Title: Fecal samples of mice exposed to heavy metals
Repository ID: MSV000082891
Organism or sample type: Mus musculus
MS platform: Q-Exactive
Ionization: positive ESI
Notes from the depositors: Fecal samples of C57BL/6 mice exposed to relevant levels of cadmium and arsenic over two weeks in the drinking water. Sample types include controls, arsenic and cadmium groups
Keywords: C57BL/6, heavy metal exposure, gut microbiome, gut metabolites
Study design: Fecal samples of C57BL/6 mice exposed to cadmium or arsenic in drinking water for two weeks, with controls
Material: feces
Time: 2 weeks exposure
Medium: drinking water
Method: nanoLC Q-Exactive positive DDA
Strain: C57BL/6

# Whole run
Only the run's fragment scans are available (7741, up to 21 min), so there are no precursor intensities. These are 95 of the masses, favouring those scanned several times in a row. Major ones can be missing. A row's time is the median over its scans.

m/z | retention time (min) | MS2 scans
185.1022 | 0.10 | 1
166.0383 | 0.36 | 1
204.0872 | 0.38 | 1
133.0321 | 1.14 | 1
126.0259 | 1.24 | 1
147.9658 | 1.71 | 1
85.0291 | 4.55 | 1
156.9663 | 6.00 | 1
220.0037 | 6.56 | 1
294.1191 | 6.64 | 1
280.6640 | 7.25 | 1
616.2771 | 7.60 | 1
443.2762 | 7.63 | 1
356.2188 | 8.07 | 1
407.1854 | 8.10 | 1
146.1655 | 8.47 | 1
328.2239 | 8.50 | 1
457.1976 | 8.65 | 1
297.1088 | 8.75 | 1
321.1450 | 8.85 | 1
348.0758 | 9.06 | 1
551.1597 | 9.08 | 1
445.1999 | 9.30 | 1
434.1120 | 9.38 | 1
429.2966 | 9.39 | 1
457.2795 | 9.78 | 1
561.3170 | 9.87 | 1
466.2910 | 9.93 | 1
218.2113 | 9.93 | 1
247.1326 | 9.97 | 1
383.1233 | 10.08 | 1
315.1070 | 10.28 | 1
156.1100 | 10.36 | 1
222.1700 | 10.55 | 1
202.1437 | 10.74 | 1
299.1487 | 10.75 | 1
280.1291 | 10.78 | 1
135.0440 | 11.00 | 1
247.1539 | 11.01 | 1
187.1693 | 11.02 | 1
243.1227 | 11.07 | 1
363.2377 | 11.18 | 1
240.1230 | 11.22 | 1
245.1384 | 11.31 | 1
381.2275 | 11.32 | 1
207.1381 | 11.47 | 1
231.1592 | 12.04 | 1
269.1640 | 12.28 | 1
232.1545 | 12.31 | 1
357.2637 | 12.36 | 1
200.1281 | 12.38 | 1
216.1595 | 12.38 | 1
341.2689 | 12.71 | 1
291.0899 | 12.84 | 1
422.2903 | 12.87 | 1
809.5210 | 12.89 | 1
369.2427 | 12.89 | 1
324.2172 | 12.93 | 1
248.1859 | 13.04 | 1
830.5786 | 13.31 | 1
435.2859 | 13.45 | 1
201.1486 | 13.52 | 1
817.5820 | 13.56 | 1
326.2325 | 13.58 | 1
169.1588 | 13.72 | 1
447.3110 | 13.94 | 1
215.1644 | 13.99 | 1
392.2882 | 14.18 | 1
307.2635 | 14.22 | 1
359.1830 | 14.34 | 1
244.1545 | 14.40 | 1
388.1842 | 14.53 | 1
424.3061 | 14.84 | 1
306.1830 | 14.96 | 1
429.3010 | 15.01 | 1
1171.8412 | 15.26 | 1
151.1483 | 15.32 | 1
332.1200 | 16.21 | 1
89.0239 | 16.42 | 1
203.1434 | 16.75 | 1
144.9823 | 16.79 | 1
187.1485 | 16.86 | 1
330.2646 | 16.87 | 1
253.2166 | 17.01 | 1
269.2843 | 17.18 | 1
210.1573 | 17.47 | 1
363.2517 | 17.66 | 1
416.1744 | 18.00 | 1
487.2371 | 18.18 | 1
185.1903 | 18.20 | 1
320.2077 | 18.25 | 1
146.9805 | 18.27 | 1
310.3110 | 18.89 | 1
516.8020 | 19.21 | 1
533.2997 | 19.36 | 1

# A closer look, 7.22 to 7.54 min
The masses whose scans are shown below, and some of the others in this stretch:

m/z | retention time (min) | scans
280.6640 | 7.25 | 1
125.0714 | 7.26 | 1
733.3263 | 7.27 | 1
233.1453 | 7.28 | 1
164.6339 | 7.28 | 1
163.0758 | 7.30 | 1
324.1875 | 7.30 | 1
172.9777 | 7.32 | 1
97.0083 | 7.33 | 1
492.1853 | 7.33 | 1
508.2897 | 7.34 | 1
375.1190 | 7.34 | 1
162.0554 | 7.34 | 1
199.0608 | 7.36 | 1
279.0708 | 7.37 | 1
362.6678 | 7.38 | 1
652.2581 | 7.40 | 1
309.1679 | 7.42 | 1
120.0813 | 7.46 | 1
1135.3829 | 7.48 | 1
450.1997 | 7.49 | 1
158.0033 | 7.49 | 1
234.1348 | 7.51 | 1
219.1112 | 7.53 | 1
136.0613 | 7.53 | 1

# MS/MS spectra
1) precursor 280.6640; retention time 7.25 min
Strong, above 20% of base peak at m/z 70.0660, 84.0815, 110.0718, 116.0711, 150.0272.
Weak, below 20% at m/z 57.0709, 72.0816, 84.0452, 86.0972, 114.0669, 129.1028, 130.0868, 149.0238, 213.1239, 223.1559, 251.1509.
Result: Fragments with one fitting formula: 72.0816 C4H10N+, 70.0660 C4H8N+. Commonly read as 70.0660 (proline immonium), though other structures fit.

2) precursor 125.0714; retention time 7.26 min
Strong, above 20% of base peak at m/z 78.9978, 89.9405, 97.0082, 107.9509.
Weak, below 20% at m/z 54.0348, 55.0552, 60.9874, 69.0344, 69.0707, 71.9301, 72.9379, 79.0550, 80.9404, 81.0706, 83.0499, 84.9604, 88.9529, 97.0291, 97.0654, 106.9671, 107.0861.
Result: Ion formula probably C6H9N2O+. This spectrum alone may not be enough to confirm it. Much of the strong signal is not assigned to this ion.

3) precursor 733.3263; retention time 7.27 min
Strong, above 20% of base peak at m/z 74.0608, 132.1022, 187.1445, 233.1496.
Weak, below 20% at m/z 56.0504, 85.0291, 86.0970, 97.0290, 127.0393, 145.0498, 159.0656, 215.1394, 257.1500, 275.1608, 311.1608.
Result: Fragments with one fitting formula: 97.0290 C5H5O2+, 85.0291 C4H5O2+, 74.0608 C3H8NO+.

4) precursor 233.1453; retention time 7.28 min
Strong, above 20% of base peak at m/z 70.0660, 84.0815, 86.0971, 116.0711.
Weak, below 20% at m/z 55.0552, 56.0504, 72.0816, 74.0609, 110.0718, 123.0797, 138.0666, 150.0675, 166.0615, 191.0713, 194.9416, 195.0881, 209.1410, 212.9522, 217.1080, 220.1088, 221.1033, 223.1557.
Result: Fragments with one fitting formula: 86.0971 C5H12N+, 84.0815 C5H10N+, 74.0609 C3H8NO+, 72.0816 C4H10N+, 70.0660 C4H8N+. Commonly read as 86.0971 (leucine or isoleucine immonium), 84.0815 (lysine or pipecolate immonium), 70.0660 (proline immonium), though other structures fit.

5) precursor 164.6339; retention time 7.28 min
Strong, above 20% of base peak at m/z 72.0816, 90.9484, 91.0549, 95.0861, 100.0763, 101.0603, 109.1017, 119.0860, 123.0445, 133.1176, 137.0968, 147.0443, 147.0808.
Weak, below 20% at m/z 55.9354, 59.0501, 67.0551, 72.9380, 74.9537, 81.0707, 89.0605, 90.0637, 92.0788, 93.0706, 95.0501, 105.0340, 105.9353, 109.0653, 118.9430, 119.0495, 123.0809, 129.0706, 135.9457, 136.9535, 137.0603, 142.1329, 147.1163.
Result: Unknown.

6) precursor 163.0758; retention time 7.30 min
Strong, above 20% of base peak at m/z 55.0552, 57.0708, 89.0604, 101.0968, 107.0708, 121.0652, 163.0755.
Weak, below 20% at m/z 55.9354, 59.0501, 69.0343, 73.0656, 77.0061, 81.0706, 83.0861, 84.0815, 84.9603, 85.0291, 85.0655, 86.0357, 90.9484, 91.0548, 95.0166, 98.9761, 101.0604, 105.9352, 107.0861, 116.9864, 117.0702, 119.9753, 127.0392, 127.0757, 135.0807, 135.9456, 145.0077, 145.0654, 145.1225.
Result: Ion formula C10H11O2+; adduct and structure open.

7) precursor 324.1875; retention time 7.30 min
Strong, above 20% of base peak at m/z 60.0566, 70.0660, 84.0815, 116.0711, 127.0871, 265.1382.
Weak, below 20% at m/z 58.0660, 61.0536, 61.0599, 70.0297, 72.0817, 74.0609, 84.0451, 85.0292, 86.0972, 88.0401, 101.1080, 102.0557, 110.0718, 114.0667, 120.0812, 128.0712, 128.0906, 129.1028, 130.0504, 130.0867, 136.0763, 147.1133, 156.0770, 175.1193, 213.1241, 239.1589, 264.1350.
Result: Fragments with one fitting formula: 116.0711 C5H10NO2+, 86.0972 C5H12N+, 84.0815 C5H10N+, 84.0451 C4H6NO+, 72.0817 C4H10N+, 70.0660 C4H8N+, 70.0297 C3H4NO+, 58.0660 C3H8N+. Commonly read as 84.0815 (lysine or pipecolate immonium), 70.0660 (proline immonium), though other structures fit.

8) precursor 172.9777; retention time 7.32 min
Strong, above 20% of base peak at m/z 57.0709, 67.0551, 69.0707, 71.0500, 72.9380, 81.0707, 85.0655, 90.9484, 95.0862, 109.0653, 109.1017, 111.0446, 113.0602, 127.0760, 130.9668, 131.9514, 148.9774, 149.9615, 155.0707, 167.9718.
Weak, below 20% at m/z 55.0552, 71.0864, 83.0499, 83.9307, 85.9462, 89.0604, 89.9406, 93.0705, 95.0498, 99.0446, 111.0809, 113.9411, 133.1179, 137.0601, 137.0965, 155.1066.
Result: Neutral losses: C2H2O to 130.9668.

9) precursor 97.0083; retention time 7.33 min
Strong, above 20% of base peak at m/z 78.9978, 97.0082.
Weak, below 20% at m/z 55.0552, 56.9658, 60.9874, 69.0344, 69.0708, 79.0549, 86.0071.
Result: Neutral losses: H2O to 78.9978, 2 H2O to 60.9874.

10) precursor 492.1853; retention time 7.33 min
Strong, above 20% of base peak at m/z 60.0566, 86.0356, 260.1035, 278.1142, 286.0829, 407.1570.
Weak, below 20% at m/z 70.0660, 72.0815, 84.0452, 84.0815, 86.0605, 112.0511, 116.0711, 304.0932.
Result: Fragments with one fitting formula: 116.0711 C5H10NO2+, 84.0815 C5H10N+, 70.0660 C4H8N+.

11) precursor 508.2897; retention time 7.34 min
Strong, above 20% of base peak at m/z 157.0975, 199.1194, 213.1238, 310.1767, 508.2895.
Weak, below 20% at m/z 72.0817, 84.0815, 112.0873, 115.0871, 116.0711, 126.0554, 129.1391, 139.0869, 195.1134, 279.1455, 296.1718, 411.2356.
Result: Fragments with one fitting formula: 116.0711 C5H10NO2+, 115.0871 C5H11N2O+, 84.0815 C5H10N+.

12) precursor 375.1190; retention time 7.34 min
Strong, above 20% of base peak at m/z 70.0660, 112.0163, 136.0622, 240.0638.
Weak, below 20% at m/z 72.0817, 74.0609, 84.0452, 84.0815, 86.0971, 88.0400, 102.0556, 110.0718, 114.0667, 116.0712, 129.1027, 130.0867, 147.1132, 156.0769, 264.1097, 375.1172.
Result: Fragments with one fitting formula: 116.0712 C5H10NO2+, 86.0971 C5H12N+, 84.0815 C5H10N+, 84.0452 C4H6NO+, 72.0817 C4H10N+, 70.0660 C4H8N+. Commonly read as 84.0815 (lysine or pipecolate immonium), 70.0660 (proline immonium), though other structures fit.

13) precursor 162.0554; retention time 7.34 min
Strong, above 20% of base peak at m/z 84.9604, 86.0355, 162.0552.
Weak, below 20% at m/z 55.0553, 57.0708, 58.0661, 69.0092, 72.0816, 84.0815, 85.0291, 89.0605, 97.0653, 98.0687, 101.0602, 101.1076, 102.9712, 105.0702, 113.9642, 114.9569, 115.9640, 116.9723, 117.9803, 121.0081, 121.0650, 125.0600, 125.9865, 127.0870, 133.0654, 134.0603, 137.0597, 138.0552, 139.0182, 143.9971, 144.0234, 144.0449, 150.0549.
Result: Ion formula probably C9H8NO2+. This spectrum alone may not be enough to confirm it.

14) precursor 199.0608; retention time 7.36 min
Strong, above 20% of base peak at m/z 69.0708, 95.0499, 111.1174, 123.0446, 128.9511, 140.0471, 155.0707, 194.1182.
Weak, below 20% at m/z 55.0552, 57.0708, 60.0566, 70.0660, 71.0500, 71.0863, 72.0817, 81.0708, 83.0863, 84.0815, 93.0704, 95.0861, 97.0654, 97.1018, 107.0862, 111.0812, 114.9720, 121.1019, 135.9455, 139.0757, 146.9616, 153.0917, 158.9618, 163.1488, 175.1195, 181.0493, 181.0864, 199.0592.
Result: Neutral losses: CO2 to 155.0707. Fragments with one fitting formula: 111.0812 C7H11O+, 97.0654 C6H9O+, 95.0861 C7H11+, 95.0499 C6H7O+, 93.0704 C7H9+, 81.0708 C6H9+, 71.0500 C4H7O+, 69.0708 C5H9+, 57.0708 C4H9+, 55.0552 C4H7+.

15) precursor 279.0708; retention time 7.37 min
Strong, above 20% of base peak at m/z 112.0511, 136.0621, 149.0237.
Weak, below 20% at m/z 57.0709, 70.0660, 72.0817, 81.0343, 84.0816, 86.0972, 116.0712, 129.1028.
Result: Fragments with one fitting formula: 116.0712 C5H10NO2+, 70.0660 C4H8N+, 57.0709 C4H9+.

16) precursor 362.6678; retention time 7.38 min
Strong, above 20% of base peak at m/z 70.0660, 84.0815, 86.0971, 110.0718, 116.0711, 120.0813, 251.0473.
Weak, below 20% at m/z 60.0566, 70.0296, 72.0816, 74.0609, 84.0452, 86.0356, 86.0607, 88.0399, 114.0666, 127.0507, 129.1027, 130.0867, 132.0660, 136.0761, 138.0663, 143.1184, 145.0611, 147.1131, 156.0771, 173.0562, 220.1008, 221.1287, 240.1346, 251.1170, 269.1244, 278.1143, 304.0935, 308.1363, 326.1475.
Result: Fragments with one fitting formula: 156.0771 C6H10N3O2+, 147.1131 C6H15N2O2+, 145.0611 C5H9N2O3+, 138.0663 C6H8N3O+, 132.0660 C5H10NO3+, 120.0813 C8H10N+, 116.0711 C5H10NO2+, 86.0971 C5H12N+, 86.0607 C4H8NO+, 84.0815 C5H10N+, 84.0452 C4H6NO+, 74.0609 C3H8NO+, 72.0816 C4H10N+, 70.0660 C4H8N+, 70.0296 C3H4NO+. Commonly read as 120.0813 (phenylalanine immonium), 84.0815 (lysine or pipecolate immonium), 70.0660 (proline immonium), though other structures fit.

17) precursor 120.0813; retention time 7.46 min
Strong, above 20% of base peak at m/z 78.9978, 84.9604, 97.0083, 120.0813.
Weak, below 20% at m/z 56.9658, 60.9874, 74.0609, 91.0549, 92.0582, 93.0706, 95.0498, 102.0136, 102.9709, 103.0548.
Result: Ion formula C8H10N+; adduct and structure open. Much of the strong signal is not assigned to this ion.

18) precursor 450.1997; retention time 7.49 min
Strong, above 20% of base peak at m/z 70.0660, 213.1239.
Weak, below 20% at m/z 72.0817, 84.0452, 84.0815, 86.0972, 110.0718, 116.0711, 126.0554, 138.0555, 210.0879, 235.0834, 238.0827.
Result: Fragments with one fitting formula: 116.0711 C5H10NO2+, 86.0972 C5H12N+, 84.0815 C5H10N+, 70.0660 C4H8N+. Commonly read as 70.0660 (proline immonium), though other structures fit.

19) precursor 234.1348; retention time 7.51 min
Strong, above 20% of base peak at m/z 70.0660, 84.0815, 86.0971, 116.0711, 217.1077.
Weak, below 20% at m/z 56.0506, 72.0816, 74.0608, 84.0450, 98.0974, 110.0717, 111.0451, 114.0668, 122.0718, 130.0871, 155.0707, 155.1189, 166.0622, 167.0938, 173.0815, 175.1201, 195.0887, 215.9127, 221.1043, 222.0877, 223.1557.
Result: Ion formula probably C10H20NO5+. (p = 0.70).
Assigned peaks: m/z 217.1077 C10H17O5+; m/z 173.0815 C8H13O4+; m/z 155.0707 C8H11O3+; m/z 130.0871 C6H12NO2+; m/z 116.0711 C5H10NO2+; m/z 111.0451 C6H7O2+; m/z 86.0971 C5H12N+; m/z 84.0815 C5H10N+; m/z 84.0450 C4H6NO+; m/z 74.0608 C3H8NO+; m/z 72.0816 C4H10N+; m/z 70.0660 C4H8N+; m/z 56.0506 C3H6N+

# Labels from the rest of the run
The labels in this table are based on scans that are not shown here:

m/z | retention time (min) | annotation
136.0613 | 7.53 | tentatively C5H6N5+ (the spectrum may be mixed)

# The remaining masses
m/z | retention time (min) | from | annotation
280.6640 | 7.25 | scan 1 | unassigned
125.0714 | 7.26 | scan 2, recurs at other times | tentatively C6H9N2O+ (the spectrum may be mixed) (perhaps background, or a peak's tail)
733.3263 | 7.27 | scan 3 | unassigned
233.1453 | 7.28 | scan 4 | unassigned
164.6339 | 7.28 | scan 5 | unassigned
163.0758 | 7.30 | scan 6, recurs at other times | probably C10H11O2+ (perhaps background, or a peak's tail)
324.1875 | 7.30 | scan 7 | unassigned
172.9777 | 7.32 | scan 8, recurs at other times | unassigned (perhaps background, or a peak's tail)
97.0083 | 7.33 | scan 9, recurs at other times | unassigned (perhaps background, or a peak's tail)
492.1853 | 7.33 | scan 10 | unassigned
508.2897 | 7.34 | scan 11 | unassigned
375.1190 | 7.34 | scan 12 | unassigned
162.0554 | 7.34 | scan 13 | tentatively C9H8NO2+
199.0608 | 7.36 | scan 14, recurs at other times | unassigned (perhaps background, or a peak's tail)
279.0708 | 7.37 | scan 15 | unassigned
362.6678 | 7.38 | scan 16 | unassigned
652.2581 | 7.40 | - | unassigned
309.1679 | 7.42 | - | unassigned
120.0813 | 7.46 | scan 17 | probably C8H10N+ (the spectrum may be mixed)
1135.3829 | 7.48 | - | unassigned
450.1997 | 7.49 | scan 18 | unassigned
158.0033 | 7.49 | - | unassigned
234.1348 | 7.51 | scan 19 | tentatively C10H20NO5+
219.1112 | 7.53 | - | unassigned